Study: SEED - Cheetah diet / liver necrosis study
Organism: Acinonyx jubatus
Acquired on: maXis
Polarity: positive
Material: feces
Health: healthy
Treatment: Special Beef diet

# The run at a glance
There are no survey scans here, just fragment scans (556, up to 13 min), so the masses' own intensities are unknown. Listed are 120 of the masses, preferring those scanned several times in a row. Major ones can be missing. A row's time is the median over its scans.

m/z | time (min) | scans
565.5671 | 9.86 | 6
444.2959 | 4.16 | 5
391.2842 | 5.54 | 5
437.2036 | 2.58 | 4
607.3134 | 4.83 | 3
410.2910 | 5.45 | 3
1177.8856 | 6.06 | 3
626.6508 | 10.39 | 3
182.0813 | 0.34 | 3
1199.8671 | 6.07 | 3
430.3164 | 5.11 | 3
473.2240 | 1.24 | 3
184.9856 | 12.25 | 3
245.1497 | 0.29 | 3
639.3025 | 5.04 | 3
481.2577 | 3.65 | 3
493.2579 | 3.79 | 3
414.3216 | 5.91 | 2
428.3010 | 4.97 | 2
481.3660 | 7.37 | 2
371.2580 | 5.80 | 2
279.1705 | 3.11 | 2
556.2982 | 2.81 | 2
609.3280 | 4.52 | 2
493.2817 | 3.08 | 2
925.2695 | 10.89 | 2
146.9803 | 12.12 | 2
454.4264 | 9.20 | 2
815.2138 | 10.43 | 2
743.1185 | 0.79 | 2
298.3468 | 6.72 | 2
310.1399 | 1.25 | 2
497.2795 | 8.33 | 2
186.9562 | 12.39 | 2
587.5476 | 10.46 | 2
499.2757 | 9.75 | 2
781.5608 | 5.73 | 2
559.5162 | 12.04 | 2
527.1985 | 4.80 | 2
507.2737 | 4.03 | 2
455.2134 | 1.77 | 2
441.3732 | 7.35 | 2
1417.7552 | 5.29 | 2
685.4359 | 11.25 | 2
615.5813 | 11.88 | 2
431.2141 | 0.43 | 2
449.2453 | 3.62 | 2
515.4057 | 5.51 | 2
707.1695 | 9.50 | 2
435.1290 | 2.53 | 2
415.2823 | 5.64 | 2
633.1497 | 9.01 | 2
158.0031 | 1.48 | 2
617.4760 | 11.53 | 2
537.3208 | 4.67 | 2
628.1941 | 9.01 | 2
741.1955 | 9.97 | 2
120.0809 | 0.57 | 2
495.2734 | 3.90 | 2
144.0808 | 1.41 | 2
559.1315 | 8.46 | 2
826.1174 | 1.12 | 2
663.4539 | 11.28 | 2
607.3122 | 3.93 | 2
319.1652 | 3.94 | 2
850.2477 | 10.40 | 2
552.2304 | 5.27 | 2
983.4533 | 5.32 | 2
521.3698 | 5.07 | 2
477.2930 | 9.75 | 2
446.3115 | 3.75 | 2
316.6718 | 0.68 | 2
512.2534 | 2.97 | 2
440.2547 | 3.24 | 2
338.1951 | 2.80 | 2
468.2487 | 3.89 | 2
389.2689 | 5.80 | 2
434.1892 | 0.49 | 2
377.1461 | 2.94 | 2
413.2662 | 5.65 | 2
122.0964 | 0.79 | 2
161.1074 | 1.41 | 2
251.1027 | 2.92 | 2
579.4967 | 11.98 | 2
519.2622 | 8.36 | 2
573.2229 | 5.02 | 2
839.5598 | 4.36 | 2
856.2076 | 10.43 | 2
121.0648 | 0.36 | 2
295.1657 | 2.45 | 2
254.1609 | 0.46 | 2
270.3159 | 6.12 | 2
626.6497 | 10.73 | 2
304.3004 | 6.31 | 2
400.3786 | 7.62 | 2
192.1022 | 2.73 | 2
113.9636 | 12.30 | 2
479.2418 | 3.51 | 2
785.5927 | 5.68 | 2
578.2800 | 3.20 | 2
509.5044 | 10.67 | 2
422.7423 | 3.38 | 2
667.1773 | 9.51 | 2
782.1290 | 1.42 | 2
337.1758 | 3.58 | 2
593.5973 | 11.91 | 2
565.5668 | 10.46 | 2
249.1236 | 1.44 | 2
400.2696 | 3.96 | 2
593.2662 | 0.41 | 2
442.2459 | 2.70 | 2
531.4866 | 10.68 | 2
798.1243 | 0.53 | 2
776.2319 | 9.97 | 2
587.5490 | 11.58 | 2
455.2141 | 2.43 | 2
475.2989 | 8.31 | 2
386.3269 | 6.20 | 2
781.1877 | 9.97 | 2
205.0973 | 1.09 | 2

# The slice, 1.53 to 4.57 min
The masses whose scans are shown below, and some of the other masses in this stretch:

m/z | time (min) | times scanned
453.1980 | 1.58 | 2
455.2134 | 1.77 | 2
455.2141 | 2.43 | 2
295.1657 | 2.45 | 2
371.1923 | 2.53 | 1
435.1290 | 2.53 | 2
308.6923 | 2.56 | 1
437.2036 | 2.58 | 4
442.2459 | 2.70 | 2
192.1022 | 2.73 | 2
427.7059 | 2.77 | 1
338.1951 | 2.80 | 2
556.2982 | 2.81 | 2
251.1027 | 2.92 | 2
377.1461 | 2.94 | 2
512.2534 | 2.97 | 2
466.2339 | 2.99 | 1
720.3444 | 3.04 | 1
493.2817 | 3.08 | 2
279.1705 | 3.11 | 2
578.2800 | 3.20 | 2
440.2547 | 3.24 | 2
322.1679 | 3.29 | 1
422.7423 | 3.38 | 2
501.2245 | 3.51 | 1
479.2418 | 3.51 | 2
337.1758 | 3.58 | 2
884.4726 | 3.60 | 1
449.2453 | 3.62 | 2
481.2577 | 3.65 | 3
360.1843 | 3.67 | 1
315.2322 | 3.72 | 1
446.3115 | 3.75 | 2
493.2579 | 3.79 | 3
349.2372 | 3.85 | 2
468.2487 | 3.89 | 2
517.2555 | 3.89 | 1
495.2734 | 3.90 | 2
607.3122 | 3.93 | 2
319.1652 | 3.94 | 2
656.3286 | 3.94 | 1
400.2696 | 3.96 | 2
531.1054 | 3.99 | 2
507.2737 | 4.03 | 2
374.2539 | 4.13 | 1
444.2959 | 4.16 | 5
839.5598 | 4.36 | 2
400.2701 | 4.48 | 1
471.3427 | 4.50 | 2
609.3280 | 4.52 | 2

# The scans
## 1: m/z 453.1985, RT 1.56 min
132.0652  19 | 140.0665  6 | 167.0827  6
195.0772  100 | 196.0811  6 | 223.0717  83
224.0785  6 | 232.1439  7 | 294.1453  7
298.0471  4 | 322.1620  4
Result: Best ion formula, uncertain: C20H29N4O8+. Estimated probability 0.66.
Fragment ions:
  m/z 132.0652 C5H10NO3+
  m/z 195.0772 C9H11N2O3+
  m/z 223.0717 C10H11N2O4+
  m/z 232.1439 C13H18N3O+
  m/z 294.1453 C14H20N3O4+
  m/z 322.1620 C12H24N3O7+

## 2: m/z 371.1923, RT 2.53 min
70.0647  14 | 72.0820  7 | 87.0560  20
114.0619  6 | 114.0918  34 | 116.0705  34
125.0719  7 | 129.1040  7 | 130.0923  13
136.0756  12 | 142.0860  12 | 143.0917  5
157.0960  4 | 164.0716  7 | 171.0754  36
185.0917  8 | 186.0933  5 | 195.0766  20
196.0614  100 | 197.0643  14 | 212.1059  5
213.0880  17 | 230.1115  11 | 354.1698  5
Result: Best ion formula, uncertain: C16H27N4O6+. The call may need more than this one scan. Estimated probability 0.57.
Fragment ions:
  m/z 70.0647 C4H8N+
  m/z 87.0560 C3H7N2O+
  m/z 114.0918 C6H12NO+
  m/z 116.0705 C5H10NO2+
  m/z 125.0719 C6H9N2O+
  m/z 136.0756 C8H10NO+
  m/z 142.0860 C7H12NO2+
  m/z 164.0716 C9H10NO2+
  m/z 185.0917 C8H13N2O3+
  m/z 195.0766 C9H11N2O3+
  m/z 196.0614 C9H10NO4+
  m/z 213.0880 C9H13N2O4+

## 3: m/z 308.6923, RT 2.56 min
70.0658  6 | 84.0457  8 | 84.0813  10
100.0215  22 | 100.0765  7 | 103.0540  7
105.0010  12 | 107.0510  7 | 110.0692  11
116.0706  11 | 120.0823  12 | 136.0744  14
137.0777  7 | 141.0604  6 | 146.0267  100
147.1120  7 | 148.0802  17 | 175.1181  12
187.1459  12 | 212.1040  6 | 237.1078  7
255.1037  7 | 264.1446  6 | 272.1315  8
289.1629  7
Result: By mass alone: 103.0540 C8H7+, 84.0813 C5H10N+. No formula scored well. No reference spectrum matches.

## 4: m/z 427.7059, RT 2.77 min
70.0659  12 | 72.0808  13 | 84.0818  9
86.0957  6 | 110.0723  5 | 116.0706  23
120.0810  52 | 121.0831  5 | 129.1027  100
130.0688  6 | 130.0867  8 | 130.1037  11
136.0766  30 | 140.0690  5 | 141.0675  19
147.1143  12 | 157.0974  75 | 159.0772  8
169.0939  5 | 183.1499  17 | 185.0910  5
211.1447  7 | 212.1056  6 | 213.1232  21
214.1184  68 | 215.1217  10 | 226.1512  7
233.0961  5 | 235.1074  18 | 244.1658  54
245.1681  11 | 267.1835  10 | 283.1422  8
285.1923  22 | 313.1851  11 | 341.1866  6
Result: By mass alone: 157.0974 C7H13N2O2+, 130.0867 C6H12NO2+, 129.1027 C6H13N2O+, 120.0810 C8H10N+, 116.0706 C5H10NO2+, 72.0808 C4H10N+. Often a marker: 120.0810 (phenylalanine immonium); isomers are possible. No formula scored well. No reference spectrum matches.

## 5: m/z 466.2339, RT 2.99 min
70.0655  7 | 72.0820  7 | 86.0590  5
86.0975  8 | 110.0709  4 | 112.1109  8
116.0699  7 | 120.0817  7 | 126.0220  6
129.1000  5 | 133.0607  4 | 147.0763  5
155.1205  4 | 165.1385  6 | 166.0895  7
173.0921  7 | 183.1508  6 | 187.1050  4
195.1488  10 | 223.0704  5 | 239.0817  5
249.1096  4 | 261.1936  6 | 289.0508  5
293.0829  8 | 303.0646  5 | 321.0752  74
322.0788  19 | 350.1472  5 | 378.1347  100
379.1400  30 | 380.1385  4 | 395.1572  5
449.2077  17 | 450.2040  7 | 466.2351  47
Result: Ion C26H32N3O5+, likely [M+H]+ of C26H31N3O5; structure open. A better scan would help confirm this. Estimated probability 0.88.
Possible structures for C26H31N3O5 [M+H]+ (probability):
  COc1cc2ccc1Oc1cc(ccc1O)C=CC(=O)NCCCCNCCCNC(=O)C=C2: 0.15
  COc1cc2ccc1C=CC(=O)NCCCCNCCCNC(=O)C=Cc1ccc(O)c(c1)O2: 0.13
  none of these: 0.72
Fragment ions:
  m/z 70.0655 C4H8N+
  m/z 110.0709 C5H8N3+
  m/z 116.0699 C5H10NO2+
  m/z 120.0817 C8H10N+
  m/z 133.0607 C4H9N2O3+
  m/z 147.0763 C5H11N2O3+
  m/z 165.1385 C10H17N2+
  m/z 173.0921 C7H13N2O3+
  m/z 195.1488 C11H19N2O+
  m/z 239.0817 C14H11N2O2+
  m/z 321.0752 C19H13O5+
  m/z 378.1347 C22H20NO5+
  m/z 449.2077 C26H29N2O5+
  m/z 450.2040 C25H28N3O5+
  m/z 466.2351 precursor

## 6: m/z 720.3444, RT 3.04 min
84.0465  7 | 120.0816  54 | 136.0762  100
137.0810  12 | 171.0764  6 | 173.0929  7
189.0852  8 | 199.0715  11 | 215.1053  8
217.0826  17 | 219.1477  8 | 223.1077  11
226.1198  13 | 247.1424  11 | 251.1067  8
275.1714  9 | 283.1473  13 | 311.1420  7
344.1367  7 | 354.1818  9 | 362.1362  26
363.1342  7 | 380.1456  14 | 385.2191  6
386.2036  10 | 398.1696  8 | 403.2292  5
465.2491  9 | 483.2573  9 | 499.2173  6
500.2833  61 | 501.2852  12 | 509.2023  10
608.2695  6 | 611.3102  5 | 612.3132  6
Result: By mass alone: 171.0764 C7H11N2O3+, 136.0762 C8H10NO+. Often a marker: 136.0762 (tyrosine immonium); isomers are possible. No formula scored well. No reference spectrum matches.

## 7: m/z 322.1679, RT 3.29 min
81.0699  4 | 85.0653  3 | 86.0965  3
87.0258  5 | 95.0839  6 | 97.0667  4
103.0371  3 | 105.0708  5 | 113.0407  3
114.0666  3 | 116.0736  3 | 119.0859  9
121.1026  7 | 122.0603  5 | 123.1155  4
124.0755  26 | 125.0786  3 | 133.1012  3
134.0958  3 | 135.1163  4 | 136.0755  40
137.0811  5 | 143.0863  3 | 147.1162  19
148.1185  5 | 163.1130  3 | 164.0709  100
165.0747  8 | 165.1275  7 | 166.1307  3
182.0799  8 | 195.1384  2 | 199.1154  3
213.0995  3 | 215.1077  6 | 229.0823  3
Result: Ion C14H28NO5S+, likely [M+H]+ of C14H27NO5S; structure open. A better scan would help confirm this. Estimated probability 0.75.
Fragment ions:
  m/z 87.0258 C4H7S+
  m/z 105.0708 C8H9+
  m/z 119.0859 C9H11+
  m/z 122.0603 C7H8NO+
  m/z 124.0755 C7H10NO+
  m/z 135.1163 C10H15+
  m/z 136.0755 C8H10NO+
  m/z 147.1162 C11H15+
  m/z 164.0709 C9H10NO2+
  m/z 165.1275 C11H17O+

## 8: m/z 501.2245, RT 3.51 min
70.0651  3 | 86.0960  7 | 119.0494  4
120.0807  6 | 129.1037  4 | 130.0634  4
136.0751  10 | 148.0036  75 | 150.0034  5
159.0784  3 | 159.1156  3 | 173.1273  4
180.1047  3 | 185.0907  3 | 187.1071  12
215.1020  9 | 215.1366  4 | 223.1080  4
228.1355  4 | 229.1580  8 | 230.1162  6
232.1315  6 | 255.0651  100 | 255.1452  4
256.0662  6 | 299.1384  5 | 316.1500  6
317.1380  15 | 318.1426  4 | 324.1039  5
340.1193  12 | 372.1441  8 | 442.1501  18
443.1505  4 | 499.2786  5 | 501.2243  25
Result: Neutral losses: C3H9N to 442.1501. By mass alone: 120.0807 C8H10N+, 86.0960 C5H12N+. No formula scored well. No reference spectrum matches.

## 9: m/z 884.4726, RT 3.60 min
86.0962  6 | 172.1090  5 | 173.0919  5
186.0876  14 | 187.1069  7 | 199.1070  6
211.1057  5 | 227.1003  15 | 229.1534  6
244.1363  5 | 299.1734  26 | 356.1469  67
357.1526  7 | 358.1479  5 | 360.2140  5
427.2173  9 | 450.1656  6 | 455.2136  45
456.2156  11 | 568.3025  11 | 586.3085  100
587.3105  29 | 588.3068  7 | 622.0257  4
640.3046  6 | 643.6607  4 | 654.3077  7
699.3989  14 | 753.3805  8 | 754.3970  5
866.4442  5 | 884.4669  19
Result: By mass alone: 173.0919 C7H13N2O3+, 86.0962 C5H12N+. No formula scored well. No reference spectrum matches.

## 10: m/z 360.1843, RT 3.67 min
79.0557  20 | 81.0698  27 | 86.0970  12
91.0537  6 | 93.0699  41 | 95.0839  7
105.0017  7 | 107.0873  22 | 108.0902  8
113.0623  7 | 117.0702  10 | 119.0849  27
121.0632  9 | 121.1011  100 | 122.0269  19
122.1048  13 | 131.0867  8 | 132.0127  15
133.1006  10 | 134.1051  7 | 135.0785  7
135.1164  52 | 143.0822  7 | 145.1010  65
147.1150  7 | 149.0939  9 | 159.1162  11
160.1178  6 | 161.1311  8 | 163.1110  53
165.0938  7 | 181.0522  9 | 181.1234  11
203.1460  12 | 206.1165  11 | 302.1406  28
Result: By mass alone: 145.1010 C11H13+, 143.0822 C6H11N2O2+, 135.1164 C10H15+, 121.1011 C9H13+, 117.0702 C9H9+, 93.0699 C7H9+, 91.0537 C7H7+, 86.0970 C5H12N+, 81.0698 C6H9+. No formula scored well. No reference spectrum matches.

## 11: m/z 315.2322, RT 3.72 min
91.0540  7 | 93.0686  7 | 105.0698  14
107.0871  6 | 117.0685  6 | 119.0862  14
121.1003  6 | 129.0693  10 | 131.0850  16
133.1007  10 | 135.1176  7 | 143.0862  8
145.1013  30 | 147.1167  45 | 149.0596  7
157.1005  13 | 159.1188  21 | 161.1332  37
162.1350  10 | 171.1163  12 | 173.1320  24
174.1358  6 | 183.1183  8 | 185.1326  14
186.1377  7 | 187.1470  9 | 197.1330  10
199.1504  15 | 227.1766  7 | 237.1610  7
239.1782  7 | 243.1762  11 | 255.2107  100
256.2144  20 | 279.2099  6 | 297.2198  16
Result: Composition C21H31O2+; not identified further. Estimated probability 1.00.
Fragment ions:
  m/z 91.0540 C7H7+
  m/z 105.0698 C8H9+
  m/z 119.0862 C9H11+
  m/z 121.1003 C9H13+
  m/z 129.0693 C10H9+
  m/z 131.0850 C10H11+
  m/z 133.1007 C10H13+
  m/z 135.1176 C10H15+
  m/z 143.0862 C11H11+
  m/z 145.1013 C11H13+
  m/z 147.1167 C11H15+
  m/z 149.0596 C9H9O2+
  m/z 157.1005 C12H13+
  m/z 161.1332 C12H17+
  m/z 171.1163 C13H15+
  m/z 173.1320 C13H17+
  m/z 185.1326 C14H17+
  m/z 197.1330 C15H17+
  m/z 255.2107 C19H27+
  m/z 279.2099 C21H27+

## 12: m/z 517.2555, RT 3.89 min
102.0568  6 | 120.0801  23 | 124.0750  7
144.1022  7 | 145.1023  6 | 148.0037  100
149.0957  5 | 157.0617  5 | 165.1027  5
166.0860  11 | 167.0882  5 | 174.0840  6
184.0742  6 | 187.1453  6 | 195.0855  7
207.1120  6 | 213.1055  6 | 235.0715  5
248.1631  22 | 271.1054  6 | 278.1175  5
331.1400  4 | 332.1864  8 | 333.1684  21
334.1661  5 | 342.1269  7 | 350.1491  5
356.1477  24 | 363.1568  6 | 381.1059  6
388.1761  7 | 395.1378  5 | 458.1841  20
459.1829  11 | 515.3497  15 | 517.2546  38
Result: Ion C22H42N2NaO8S+, likely [M+Na]+ of C22H42N2O8S; structure open. This ion alone may not settle the call. Estimated probability 0.82.
Fragment ions:
  m/z 120.0801 C8H10N+
  m/z 124.0750 C7H10NO+
  m/z 144.1022 C7H14NO2+
  m/z 149.0957 C10H13O+
  m/z 165.1027 C9H13N2O+
  m/z 166.0860 C9H12NO2+
  m/z 195.0855 C7H15O6+
  m/z 207.1120 C11H15N2O2+
  m/z 213.1055 C10H17N2OS+
  m/z 248.1631 C13H23NNaO2+
  m/z 278.1175 C18H16NO2+
  m/z 331.1400 C15H23O8+
  m/z 334.1661 C13H29NNaO5S+
  m/z 363.1568 C13H28N2NaO6S+
  m/z 388.1761 C16H31NNaO6S+
  m/z 517.2546 precursor

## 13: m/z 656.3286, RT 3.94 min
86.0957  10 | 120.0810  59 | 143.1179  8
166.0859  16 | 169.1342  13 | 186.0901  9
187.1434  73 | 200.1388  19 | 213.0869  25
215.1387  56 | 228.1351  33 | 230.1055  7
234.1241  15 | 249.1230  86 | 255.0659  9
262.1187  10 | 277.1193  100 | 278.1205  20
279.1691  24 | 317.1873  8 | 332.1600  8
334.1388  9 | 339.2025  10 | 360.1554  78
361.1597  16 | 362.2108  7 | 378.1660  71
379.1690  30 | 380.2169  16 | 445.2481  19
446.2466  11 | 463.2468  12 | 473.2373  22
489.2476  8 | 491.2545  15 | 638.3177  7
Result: Ion C33H46N5O9+, likely [M+H]+ of C33H45N5O9; structure open. Estimated probability 0.97. Likely class: Carboxylic acids and derivatives.
Possible structures for C33H45N5O9 [M+H]+ (probability):
  CCC(C)C(NC(=O)C(NC(=O)C(CCC(=O)O)NC(=O)C(N)Cc1ccccc1)C(C)O)C(=O)NC(Cc1ccccc1)C(=O)O (in silico): 0.12
  CC(C)CC(NC(=O)C(NC(=O)C(CCC(=O)O)NC(=O)C(N)Cc1ccccc1)C(C)O)C(=O)NC(Cc1ccccc1)C(=O)O (in silico): 0.07
  none of these: 0.81
Fragment ions:
  m/z 86.0957 C5H12N+
  m/z 120.0810 C8H10N+
  m/z 143.1179 C7H15N2O+
  m/z 166.0859 C9H12NO2+
  m/z 169.1342 C9H17N2O+
  m/z 187.1434 C9H19N2O2+
  m/z 200.1388 C9H18N3O2+
  m/z 213.0869 C9H13N2O4+
  m/z 215.1387 C10H19N2O3+
  m/z 228.1351 C10H18N3O3+
  m/z 234.1241 C12H16N3O2+
  m/z 249.1230 C13H17N2O3+
  m/z 262.1187 C13H16N3O3+
  m/z 277.1193 C14H17N2O4+
  m/z 279.1691 C13H21N5O2+•
  m/z 317.1873 C18H25N2O3+
  m/z 332.1600 C17H22N3O4+
  m/z 334.1388 C16H20N3O5+
  m/z 360.1554 C18H22N3O5+
  m/z 362.2108 C24H28NO2+
  m/z 378.1660 C18H24N3O6+
  m/z 380.2169 C19H30N3O5+
  m/z 445.2481 C28H33N2O3+
  m/z 473.2373 C21H35N3O9+•
  m/z 489.2476 C27H37O8+
  m/z 491.2545 C29H35N2O5+
  m/z 638.3177 C33H44N5O8+

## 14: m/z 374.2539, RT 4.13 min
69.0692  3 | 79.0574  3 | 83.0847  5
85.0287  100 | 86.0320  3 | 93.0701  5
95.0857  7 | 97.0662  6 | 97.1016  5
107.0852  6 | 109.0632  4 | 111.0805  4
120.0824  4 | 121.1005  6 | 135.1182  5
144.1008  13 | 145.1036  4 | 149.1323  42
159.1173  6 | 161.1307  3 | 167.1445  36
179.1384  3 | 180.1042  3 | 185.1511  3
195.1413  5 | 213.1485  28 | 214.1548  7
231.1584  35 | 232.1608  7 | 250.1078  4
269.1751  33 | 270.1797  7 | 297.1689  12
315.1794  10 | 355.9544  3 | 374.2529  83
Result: Level 3: CAR 12:1;O2 | C19H35NO6 | [M+H]+. Only the carbons, unsaturation and extra oxygens of the chain are known.
Fragment ions:
  m/z 83.0847 C6H11+
  m/z 85.0287 C4H5O2+
  m/z 93.0701 C7H9+
  m/z 95.0857 C7H11+
  m/z 97.1016 C7H13+
  m/z 107.0852 C8H11+
  m/z 121.1005 C9H13+
  m/z 149.1323 C11H17+
  m/z 159.1173 C12H15+
  m/z 213.1485 C12H21O3+
  m/z 231.1584 C12H23O4+
  m/z 269.1751 C15H25O4+
  m/z 297.1689 C16H25O5+
  m/z 315.1794 C16H27O6+
  m/z 374.2529 precursor

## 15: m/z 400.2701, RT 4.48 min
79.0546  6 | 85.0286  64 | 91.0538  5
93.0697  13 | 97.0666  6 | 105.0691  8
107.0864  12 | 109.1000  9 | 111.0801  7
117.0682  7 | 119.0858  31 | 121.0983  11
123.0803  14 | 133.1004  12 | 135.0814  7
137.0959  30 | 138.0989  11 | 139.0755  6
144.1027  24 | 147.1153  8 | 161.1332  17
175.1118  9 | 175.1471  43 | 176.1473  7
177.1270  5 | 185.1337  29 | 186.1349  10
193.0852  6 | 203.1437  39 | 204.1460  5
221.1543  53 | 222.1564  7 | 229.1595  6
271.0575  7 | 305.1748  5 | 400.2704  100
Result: CAR 14:2;O2, C21H37NO6, [M+H]+; acylcarnitine by its class-specific fragments. The places of the oxygens and of any double bond are not determined.
Fragment ions:
  m/z 79.0546 C6H7+
  m/z 85.0286 C4H5O2+
  m/z 91.0538 C7H7+
  m/z 93.0697 C7H9+
  m/z 105.0691 C8H9+
  m/z 107.0864 C8H11+
  m/z 111.0801 C7H11O+
  m/z 119.0858 C9H11+
  m/z 123.0803 C8H11O+
  m/z 133.1004 C10H13+
  m/z 135.0814 C9H11O+
  m/z 137.0959 C9H13O+
  m/z 139.0755 C8H11O2+
  m/z 144.1027 C7H14NO2+
  m/z 161.1332 C12H17+
  m/z 175.1118 C12H15O+
  m/z 177.1270 C12H17O+
  m/z 193.0852 C11H13O3+
  m/z 203.1437 C14H19O+
  m/z 221.1543 C14H21O2+
  m/z 305.1748 C18H25O4+
  m/z 400.2704 precursor

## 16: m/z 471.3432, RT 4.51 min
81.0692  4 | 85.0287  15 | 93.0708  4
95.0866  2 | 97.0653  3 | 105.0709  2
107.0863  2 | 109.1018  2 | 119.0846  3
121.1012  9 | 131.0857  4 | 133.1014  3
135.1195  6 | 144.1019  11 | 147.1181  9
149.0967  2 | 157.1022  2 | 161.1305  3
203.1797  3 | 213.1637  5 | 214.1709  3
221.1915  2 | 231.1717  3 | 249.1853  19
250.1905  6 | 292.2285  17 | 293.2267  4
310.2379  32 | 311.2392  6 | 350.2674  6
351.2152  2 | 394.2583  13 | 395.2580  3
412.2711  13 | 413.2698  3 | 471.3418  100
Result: Best ion formula, uncertain: C25H47N2O6+. Estimated probability 0.65.
Fragment ions:
  m/z 81.0692 C6H9+
  m/z 85.0287 C4H5O2+
  m/z 93.0708 C7H9+
  m/z 97.0653 C6H9O+
  m/z 105.0709 C8H9+
  m/z 107.0863 C8H11+
  m/z 109.1018 C8H13+
  m/z 121.1012 C9H13+
  m/z 131.0857 C10H11+
  m/z 133.1014 C10H13+
  m/z 144.1019 C7H14NO2+
  m/z 149.0967 C10H13O+
  m/z 157.1022 C12H13+
  m/z 203.1797 C15H23+
  m/z 213.1637 C16H21+
  m/z 249.1853 C16H25O2+
  m/z 293.2267 C22H29+
  m/z 310.2379 C18H32NO3+
  m/z 394.2583 C22H36NO5+
  m/z 412.2711 C22H38NO6+
  m/z 471.3418 precursor

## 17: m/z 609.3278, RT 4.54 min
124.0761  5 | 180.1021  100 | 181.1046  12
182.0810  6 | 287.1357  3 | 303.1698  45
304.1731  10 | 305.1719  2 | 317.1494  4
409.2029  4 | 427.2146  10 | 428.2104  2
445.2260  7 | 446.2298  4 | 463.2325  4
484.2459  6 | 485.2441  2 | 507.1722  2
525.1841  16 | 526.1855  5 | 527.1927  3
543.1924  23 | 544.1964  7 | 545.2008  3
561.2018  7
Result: Ion C33H45N4O7+, likely [M+H]+ of C33H44N4O7; structure open. Estimated probability 0.91.
Possible structures for C33H44N4O7 [M+H]+ (probability):
  CCC1=C(C)C(Cc2[nH]c(Cc3[nH]c(CC4NC(=O)C(C)=C4CCO)c(C)c3CCC(=O)O)c(CCC(=O)O)c2C)NC1=O: 0.23
  CC=C1C(=O)NC(Cc2[nH]c(Cc3[nH]c(=CC4NC(=O)C(C)C4CC)c(=CO)c3CCC(=O)O)c(CCC(=O)O)c2C)C1C: 0.06
  CCC1C(=O)NC(Cc2[nH]c(Cc3[nH]c(C=C4NC(=O)C(C)C4CC)c(C)c3CCC(=O)O)c(CCC(=O)O)c2C)C1=CO: 0.05
  none of these: 0.66
Fragment ions:
  m/z 124.0761 C7H10NO+
  m/z 180.1021 C10H14NO2+
  m/z 182.0810 C9H12NO3+
  m/z 303.1698 C17H23N2O3+
  m/z 427.2146 C28H29NO3+•
  m/z 445.2260 C31H29N2O+

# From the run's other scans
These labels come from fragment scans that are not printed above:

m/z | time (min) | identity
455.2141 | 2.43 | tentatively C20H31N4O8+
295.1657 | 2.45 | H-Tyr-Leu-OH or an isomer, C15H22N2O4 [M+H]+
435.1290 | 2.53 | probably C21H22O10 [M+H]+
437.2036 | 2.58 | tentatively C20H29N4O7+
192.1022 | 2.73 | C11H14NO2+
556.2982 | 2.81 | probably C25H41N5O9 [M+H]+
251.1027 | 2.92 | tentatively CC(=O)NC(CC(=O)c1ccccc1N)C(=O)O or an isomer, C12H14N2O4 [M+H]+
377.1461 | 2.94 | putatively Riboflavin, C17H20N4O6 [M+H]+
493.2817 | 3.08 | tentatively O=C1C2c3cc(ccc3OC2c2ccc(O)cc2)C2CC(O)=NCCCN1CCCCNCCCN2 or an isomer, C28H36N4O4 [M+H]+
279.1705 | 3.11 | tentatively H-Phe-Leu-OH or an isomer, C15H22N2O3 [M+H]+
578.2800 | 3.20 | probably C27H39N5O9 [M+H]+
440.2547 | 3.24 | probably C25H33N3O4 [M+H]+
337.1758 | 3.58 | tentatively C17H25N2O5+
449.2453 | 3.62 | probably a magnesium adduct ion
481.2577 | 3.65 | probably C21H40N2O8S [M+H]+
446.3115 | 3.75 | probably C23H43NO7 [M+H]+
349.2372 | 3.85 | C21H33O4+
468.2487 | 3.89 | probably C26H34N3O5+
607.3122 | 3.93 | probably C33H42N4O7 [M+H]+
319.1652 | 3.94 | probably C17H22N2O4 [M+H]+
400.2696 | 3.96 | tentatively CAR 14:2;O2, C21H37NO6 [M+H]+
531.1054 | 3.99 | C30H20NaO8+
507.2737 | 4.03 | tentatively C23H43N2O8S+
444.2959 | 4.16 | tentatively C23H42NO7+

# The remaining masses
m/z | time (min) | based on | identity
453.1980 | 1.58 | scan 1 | tentatively C20H29N4O8+
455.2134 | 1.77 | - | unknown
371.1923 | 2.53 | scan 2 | tentatively C16H27N4O6+
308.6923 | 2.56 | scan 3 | unknown
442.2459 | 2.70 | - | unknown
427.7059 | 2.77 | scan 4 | unknown
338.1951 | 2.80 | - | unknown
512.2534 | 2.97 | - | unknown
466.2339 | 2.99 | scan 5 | probably C26H31N3O5 [M+H]+
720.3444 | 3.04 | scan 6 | unknown
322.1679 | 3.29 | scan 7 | probably C14H27NO5S [M+H]+
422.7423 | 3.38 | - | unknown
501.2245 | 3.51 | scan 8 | unknown
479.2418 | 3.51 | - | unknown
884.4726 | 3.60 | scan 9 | unknown
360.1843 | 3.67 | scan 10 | unknown
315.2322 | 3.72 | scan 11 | C21H31O2+
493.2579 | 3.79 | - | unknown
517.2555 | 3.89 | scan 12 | probably C22H42N2O8S [M+Na]+
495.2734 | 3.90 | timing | probably [M+H]+ of the molecule that gives 517.2555 (C22H42N2O8S)
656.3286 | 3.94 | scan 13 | probably C33H45N5O9 [M+H]+
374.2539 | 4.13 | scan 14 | CAR 12:1;O2, C19H35NO6 [M+H]+
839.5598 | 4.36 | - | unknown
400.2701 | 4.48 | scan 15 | CAR 14:2;O2, C21H37NO6 [M+H]+
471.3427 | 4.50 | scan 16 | tentatively C25H47N2O6+
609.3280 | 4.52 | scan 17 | probably C33H44N4O7 [M+H]+

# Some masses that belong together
- At 3.89 min, 2 masses probably come from one molecule, C22H42N2O8S: 517.2555 [M+Na]+ and 495.2734 [M+H]+.